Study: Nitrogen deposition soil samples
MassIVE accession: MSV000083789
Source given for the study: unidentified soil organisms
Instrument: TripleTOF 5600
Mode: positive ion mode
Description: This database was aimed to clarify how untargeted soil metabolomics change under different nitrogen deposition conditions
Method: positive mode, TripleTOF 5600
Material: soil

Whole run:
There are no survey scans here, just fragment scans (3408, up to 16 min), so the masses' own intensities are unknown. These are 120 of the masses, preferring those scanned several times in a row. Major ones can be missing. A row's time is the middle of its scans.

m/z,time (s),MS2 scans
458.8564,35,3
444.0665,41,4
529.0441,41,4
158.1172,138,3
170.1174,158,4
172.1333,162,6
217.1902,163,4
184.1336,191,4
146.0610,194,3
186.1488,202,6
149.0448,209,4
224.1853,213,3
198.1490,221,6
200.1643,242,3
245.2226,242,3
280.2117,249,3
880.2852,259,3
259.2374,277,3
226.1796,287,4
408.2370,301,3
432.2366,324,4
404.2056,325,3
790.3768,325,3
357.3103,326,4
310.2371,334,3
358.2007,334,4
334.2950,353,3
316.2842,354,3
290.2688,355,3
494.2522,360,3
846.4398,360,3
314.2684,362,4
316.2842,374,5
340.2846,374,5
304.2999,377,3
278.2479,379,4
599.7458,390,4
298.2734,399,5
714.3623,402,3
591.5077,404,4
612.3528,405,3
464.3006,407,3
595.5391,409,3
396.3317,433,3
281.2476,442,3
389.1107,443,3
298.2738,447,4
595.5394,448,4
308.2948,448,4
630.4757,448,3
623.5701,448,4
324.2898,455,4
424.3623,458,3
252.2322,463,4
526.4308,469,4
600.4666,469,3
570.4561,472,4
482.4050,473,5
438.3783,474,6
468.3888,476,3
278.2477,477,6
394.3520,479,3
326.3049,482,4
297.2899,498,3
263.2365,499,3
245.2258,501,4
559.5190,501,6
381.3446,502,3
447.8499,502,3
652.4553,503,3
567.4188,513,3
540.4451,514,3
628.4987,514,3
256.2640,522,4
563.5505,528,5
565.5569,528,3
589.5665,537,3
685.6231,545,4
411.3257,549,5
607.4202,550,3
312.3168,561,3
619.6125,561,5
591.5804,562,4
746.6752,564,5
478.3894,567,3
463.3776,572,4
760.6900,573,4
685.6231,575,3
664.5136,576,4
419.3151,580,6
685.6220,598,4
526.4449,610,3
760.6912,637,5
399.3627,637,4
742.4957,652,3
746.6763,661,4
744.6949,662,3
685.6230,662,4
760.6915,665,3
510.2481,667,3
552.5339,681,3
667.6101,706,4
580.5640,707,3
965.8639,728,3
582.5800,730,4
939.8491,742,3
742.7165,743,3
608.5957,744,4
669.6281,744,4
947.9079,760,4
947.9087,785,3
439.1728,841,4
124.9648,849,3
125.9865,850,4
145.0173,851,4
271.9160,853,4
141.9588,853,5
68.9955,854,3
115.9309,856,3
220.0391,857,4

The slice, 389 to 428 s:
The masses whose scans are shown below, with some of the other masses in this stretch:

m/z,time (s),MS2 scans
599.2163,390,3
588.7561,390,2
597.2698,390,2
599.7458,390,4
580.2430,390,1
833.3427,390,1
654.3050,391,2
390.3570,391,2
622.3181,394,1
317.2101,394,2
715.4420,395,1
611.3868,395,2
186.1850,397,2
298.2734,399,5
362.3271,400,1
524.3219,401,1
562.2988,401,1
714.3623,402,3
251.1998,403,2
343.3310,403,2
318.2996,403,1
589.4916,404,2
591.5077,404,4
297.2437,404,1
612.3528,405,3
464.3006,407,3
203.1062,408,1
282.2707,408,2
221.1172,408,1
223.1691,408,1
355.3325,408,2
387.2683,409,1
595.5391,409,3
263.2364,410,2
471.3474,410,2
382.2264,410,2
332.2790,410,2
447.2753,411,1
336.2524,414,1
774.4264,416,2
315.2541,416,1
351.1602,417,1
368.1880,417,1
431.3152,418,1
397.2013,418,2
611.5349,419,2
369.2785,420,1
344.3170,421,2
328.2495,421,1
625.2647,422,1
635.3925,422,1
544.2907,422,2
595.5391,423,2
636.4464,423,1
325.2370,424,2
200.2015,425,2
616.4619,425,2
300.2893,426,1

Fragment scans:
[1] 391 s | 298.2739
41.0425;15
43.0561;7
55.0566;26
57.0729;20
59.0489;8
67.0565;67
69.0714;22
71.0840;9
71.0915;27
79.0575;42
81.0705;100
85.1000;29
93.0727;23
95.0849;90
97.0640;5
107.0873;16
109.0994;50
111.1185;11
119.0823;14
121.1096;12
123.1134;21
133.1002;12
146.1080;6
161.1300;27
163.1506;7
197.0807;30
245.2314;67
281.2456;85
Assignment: Composition C18H36NO2+; not identified further. Much of the strong signal is not assigned to this ion.

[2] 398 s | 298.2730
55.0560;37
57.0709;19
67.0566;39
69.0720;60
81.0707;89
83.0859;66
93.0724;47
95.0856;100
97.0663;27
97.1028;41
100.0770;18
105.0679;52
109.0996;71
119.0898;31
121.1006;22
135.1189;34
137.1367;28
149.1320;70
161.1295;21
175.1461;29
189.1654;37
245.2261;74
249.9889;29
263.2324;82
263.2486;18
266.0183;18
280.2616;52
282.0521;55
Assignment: Composition C18H36NO2+; not identified further. Much of the strong signal is not assigned to this ion.

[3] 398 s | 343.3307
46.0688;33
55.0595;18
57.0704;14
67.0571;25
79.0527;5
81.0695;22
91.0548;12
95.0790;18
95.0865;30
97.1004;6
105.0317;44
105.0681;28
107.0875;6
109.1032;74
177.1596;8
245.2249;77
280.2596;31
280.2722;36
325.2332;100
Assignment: Small ions: 97.1004 C7H13+, 95.0865 C7H11+, 91.0548 C7H7+, 81.0695 C6H9+, 57.0704 C4H9+. No confident formula. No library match.

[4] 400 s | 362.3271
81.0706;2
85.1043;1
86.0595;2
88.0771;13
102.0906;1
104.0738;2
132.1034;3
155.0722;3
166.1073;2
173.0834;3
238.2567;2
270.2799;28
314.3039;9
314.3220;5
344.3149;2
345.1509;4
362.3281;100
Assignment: Composition C20H44NO4+; not identified further.
Fragment ions: m/z 362.3281 precursor | m/z 344.3149 C20H42NO3+ (loss of H2O) | m/z 314.3039 C19H40NO2+ (loss of CH4O2) | m/z 270.2799 C17H36NO+ (loss of C3H8O3) | m/z 166.1073 C6H16NO4+ (loss of C14H28) | m/z 102.0906 C5H12NO+ | m/z 86.0595 C4H8NO+ | m/z 81.0706 C6H9+
Candidates for C20H43NO4 [M+H]+, with the chance of each: 3-[2,3-dihydroxypropyl(tetradecyl)amino]propane-1,2-diol, CCCCCCCCCCCCCCN(CC(O)CO)CC(O)CO (0.23) | other (0.77)

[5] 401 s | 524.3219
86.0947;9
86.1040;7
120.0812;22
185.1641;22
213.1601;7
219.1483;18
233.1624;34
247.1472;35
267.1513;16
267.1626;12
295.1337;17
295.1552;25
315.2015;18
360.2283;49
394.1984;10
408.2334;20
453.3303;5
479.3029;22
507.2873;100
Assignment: Losses from the precursor: CH3NO to 479.3029. Small ions: 120.0812 C8H10N+. Commonly read as 120.0812 (phenylalanine immonium), though other structures fit. No confident formula. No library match.

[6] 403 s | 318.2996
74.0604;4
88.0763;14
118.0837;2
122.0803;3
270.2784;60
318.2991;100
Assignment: Composition C18H40NO3+; not identified further.
Fragment ions: m/z 318.2991 precursor | m/z 270.2784 C17H36NO+ (loss of CH4O2) | m/z 122.0803 C4H12NO3+ (loss of C14H28) | m/z 88.0763 C4H10NO+ | m/z 74.0604 C3H8NO+
Candidates for C18H39NO3 [M+H]+, with the chance of each: N,N-bis(2-hydroxyethyl)tetradecan-1-amine oxide, CCCCCCCCCCCCCC[N+]([O-])(CCO)CCO (0.27) | other (0.73)

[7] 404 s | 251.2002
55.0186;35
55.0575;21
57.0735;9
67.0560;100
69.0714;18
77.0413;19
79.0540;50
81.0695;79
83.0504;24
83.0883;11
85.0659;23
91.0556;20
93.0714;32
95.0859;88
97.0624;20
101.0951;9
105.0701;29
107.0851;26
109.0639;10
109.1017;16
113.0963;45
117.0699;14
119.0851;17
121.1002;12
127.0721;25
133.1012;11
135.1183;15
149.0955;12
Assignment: C16H27O2+; most likely C16H26O2 as [M+H]+. No structure assigned.
Fragment ions: m/z 149.0955 C10H13O+ (loss of C6H14O) | m/z 133.1012 C10H13+ (loss of C6H14O2) | m/z 119.0851 C9H11+ (loss of C7H16O2) | m/z 117.0699 C9H9+ | m/z 113.0963 C7H13O+ (loss of C9H14O) | m/z 109.1017 C8H13+ (loss of C8H14O2) | m/z 109.0639 C7H9O+ (loss of C9H18O) | m/z 107.0851 C8H11+ (loss of C8H16O2) | m/z 105.0701 C8H9+ (loss of C8H18O2) | m/z 101.0951 C6H13O+ (loss of C10H14O) | m/z 95.0859 C7H11+ (loss of C9H16O2) | m/z 85.0659 C5H9O+ (loss of C11H18O) | m/z 81.0695 C6H9+ (loss of C10H18O2) | m/z 79.0540 C6H7+ (loss of C10H20O2) | m/z 55.0186 C3H3O+ (loss of C13H24O)

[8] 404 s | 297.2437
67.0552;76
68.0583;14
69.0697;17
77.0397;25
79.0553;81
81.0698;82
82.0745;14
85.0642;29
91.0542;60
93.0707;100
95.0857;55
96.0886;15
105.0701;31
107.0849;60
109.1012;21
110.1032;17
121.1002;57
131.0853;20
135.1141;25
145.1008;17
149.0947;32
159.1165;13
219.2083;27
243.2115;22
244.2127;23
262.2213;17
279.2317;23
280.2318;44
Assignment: C18H33O3+; most likely C18H32O3 as [M+H]+. No structure assigned.
Fragment ions: m/z 279.2317 C18H31O2+ (loss of H2O) | m/z 243.2115 C18H27+ (loss of 3 H2O) | m/z 159.1165 C12H15+ | m/z 145.1008 C11H13+ | m/z 131.0853 C10H11+ | m/z 109.1012 C8H13+ (loss of C10H20O3) | m/z 107.0849 C8H11+ (loss of C10H22O3) | m/z 105.0701 C8H9+ | m/z 95.0857 C7H11+ | m/z 93.0707 C7H9+ | m/z 91.0542 C7H7+ | m/z 85.0642 C5H9O+ | m/z 81.0698 C6H9+ | m/z 79.0553 C6H7+ | m/z 77.0397 C6H5+ | m/z 69.0697 C5H9+ | m/z 67.0552 C5H7+

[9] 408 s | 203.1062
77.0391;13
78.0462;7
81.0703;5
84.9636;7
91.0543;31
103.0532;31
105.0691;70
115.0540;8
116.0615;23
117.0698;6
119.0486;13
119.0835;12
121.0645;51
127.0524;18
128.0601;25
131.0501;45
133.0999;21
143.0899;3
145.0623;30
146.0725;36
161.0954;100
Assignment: Composition C13H15O2+; not identified further.
Fragment ions: m/z 161.0954 C11H13O+ (loss of C2H2O) | m/z 146.0725 C10H10O+• | m/z 131.0501 C9H7O+ (loss of C4H8O) | m/z 121.0645 C8H9O+ (loss of C5H6O) | m/z 119.0486 C8H7O+ (loss of C5H8O) | m/z 117.0698 C9H9+ (loss of C4H6O2) | m/z 116.0615 C9H8+• | m/z 115.0540 C9H7+ (loss of C4H8O2) | m/z 105.0691 C8H9+ (loss of C5H6O2) | m/z 91.0543 C7H7+ (loss of C6H8O2) | m/z 81.0703 C6H9+ (loss of C7H6O2) | m/z 77.0391 C6H5+ (loss of C7H10O2)

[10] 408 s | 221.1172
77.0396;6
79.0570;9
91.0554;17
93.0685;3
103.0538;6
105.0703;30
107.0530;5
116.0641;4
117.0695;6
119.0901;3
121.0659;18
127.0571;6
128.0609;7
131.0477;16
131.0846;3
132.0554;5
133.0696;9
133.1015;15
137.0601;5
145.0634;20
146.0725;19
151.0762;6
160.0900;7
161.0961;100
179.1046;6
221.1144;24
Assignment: Composition C13H17O3+; not identified further.
Fragment ions: m/z 161.0961 C11H13O+ (loss of C2H4O2) | m/z 151.0762 C9H11O2+ (loss of C4H6O) | m/z 146.0725 C10H10O+• | m/z 137.0601 C8H9O2+ (loss of C5H8O) | m/z 133.1015 C10H13+ (loss of C3H4O3) | m/z 121.0659 C8H9O+ (loss of C5H8O2) | m/z 117.0695 C9H9+ (loss of C4H8O3) | m/z 105.0703 C8H9+ (loss of C5H8O3) | m/z 103.0538 C8H7+ (loss of C5H10O3) | m/z 91.0554 C7H7+ (loss of C6H10O3) | m/z 77.0396 C6H5+ (loss of C7H12O3)

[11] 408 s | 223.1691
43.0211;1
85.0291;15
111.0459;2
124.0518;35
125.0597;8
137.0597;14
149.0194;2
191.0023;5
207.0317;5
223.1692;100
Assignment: C14H23O2+; most likely C14H22O2 as [M+H]+. No structure assigned.
Fragment ions: m/z 223.1692 precursor | m/z 137.0597 C8H9O2+ (loss of C6H14) | m/z 125.0597 C7H9O2+ (loss of C7H14) | m/z 124.0518 C7H8O2+• | m/z 85.0291 C4H5O2+ (loss of C10H18)

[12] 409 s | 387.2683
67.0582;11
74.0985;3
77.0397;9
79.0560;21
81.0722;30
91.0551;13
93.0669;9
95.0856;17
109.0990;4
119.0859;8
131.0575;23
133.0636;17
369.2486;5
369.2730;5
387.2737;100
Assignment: Small ions: 119.0859 C9H11+, 95.0856 C7H11+, 91.0551 C7H7+, 77.0397 C6H5+. Commonly read as 91.0551 (benzyl or tropylium), though other structures fit. No confident formula. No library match.

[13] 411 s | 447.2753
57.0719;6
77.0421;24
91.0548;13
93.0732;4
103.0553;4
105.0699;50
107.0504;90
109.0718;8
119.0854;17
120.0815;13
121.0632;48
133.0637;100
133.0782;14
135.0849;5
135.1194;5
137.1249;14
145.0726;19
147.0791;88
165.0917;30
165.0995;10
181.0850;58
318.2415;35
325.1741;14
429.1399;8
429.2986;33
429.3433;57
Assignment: Small ions: 120.0815 C8H10N+, 119.0854 C9H11+, 107.0504 C7H7O+, 105.0699 C8H9+, 91.0548 C7H7+. Tentative formulas, best first: C27H35N4O2+, score 0.10. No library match.

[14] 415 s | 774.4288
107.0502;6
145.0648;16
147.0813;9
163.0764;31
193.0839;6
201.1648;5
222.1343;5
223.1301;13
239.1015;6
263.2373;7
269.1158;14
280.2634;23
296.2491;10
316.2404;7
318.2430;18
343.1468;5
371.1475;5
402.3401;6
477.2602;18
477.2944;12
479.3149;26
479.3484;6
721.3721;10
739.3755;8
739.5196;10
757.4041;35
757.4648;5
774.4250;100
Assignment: Losses from the precursor: NH3 to 757.4041. Small ions: 107.0502 C7H7O+. No confident formula. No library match.

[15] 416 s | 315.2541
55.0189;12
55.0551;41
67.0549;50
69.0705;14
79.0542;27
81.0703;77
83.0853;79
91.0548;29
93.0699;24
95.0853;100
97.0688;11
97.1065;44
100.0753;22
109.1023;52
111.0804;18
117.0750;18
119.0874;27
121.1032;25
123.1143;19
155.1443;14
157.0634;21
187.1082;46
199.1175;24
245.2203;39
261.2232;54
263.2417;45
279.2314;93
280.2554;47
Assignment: Composition C18H35O4+; not identified further.
Fragment ions: m/z 279.2314 C18H31O2+ (loss of 2 H2O) | m/z 261.2232 C18H29O+ (loss of 3 H2O) | m/z 155.1443 C10H19O+ (loss of C8H16O3) | m/z 111.0804 C7H11O+ | m/z 109.1023 C8H13+ | m/z 95.0853 C7H11+ | m/z 93.0699 C7H9+ | m/z 91.0548 C7H7+ | m/z 83.0853 C6H11+ | m/z 81.0703 C6H9+ | m/z 79.0542 C6H7+ | m/z 69.0705 C5H9+ | m/z 67.0549 C5H7+ | m/z 55.0551 C4H7+ | m/z 55.0189 C3H3O+

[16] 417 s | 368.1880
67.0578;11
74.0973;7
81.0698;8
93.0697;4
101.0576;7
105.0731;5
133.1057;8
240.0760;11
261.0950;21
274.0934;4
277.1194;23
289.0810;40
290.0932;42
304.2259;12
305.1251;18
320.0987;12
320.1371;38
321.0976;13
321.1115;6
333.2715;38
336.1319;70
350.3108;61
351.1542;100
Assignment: Small ions: 81.0698 C6H9+, 74.0973 C4H12N+. No confident formula. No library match.

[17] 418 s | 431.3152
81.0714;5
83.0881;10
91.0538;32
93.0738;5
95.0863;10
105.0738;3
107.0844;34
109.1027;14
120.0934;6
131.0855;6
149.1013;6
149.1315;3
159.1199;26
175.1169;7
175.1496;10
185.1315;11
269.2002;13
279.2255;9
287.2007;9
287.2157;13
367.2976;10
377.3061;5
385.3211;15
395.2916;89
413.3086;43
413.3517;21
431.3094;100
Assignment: Small ions: 131.0855 C10H11+, 95.0863 C7H11+, 91.0538 C7H7+. Commonly read as 91.0538 (benzyl or tropylium), though other structures fit. No confident formula. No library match.

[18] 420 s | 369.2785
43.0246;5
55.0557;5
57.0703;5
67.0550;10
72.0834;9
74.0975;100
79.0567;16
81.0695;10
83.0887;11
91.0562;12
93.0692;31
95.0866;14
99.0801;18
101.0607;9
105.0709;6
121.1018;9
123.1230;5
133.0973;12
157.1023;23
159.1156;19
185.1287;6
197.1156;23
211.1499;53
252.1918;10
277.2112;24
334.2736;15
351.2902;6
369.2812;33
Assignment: Tentative composition C25H37O2+.

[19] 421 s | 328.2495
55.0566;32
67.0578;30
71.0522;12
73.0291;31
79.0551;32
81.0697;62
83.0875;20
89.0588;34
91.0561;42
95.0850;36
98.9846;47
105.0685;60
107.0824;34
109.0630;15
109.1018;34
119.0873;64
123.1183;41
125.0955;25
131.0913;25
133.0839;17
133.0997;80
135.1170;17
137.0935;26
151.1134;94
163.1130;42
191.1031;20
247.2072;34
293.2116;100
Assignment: Tentative composition C18H34NO4+. A better scan would help confirm this.

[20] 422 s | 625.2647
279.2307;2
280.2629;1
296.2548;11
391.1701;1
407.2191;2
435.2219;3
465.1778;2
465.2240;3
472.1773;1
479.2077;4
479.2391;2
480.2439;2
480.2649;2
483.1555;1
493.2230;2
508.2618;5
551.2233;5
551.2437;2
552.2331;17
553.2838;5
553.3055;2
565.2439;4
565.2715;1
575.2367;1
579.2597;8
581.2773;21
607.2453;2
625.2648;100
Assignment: C35H37N4O7+; most likely C35H36N4O7 as [M+H]+. No structure assigned.
Fragment ions: m/z 625.2648 precursor | m/z 581.2773 C34H37N4O5+ (loss of CO2) | m/z 579.2597 C34H35N4O5+ (loss of CH2O2) | m/z 565.2439 C33H33N4O5+ (loss of C2H4O2) | m/z 553.2838 C33H37N4O4+ (loss of C2O3) | m/z 508.2618 C32H34N3O3+ (loss of C3H3NO4) | m/z 483.1555 C28H23N2O6+ (loss of C7H14N2O) | m/z 480.2649 C31H34N3O2+ (loss of C4H3NO5) | m/z 480.2439 C34H30N3+ | m/z 472.1773 C28H26NO6+ (loss of C7H11N3O) | m/z 465.2240 C26H31N3O5+• | m/z 465.1778 C24H25N4O6+ (loss of C11H12O) | m/z 391.1701 C28H23O2+

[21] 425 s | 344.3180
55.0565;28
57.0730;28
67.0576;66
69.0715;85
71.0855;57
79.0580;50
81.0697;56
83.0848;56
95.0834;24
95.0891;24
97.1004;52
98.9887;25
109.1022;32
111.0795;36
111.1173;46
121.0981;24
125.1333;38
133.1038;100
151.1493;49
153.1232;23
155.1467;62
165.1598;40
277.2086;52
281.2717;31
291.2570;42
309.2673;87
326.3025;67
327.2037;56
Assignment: Composition C20H42NO3+; not identified further. A better scan would help confirm this. Much of the strong signal is not assigned to this ion.

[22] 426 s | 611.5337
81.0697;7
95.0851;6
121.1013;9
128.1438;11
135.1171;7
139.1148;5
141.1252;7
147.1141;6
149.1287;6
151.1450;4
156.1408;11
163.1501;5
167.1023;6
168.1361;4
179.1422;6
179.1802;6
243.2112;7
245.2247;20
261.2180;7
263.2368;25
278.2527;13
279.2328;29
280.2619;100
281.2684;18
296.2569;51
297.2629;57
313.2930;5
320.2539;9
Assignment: Small ions: 135.1171 C10H15+, 128.1438 C8H18N+, 121.1013 C9H13+, 95.0851 C7H11+, 81.0697 C6H9+. No confident formula. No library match.

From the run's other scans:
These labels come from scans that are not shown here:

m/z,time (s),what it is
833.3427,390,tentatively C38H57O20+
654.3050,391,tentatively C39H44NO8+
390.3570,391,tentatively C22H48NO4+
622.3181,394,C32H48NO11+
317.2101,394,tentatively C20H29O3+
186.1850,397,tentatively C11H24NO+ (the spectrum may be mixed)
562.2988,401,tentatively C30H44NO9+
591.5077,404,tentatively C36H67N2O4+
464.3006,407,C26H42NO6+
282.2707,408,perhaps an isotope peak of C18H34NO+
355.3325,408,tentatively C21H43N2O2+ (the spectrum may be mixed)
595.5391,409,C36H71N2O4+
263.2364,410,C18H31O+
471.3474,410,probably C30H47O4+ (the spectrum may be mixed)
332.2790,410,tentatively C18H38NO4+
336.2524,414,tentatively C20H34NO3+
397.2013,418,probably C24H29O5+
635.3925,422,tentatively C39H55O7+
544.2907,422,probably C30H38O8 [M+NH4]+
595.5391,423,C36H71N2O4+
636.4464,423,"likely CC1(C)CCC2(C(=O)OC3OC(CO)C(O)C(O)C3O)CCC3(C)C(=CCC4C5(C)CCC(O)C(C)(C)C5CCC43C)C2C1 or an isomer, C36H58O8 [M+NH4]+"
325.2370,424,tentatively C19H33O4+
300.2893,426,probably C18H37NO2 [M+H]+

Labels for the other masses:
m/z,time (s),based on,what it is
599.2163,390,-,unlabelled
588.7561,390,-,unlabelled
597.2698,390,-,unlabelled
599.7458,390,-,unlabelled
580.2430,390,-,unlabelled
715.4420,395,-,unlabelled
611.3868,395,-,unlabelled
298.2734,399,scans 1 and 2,probably C18H36NO2+ (the spectrum may be mixed)
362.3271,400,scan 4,C20H44NO4+
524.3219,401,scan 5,unlabelled
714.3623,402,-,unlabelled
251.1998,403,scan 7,probably C16H26O2 [M+H]+
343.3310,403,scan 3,unlabelled
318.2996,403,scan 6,C18H40NO3+
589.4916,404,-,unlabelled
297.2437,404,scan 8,probably C18H32O3 [M+H]+
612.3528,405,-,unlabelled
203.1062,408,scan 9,C13H15O2+
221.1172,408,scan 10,C13H17O3+
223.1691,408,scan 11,probably C14H22O2 [M+H]+
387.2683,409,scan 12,unlabelled
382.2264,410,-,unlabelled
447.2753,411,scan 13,unlabelled
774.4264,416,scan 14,unlabelled
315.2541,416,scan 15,C18H35O4+
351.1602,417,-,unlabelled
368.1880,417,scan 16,unlabelled
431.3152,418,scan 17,unlabelled
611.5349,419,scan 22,unlabelled
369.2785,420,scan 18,tentatively C25H37O2+
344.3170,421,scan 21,probably C20H42NO3+ (the spectrum may be mixed)
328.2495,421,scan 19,tentatively C18H34NO4+
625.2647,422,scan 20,probably C35H36N4O7 [M+H]+
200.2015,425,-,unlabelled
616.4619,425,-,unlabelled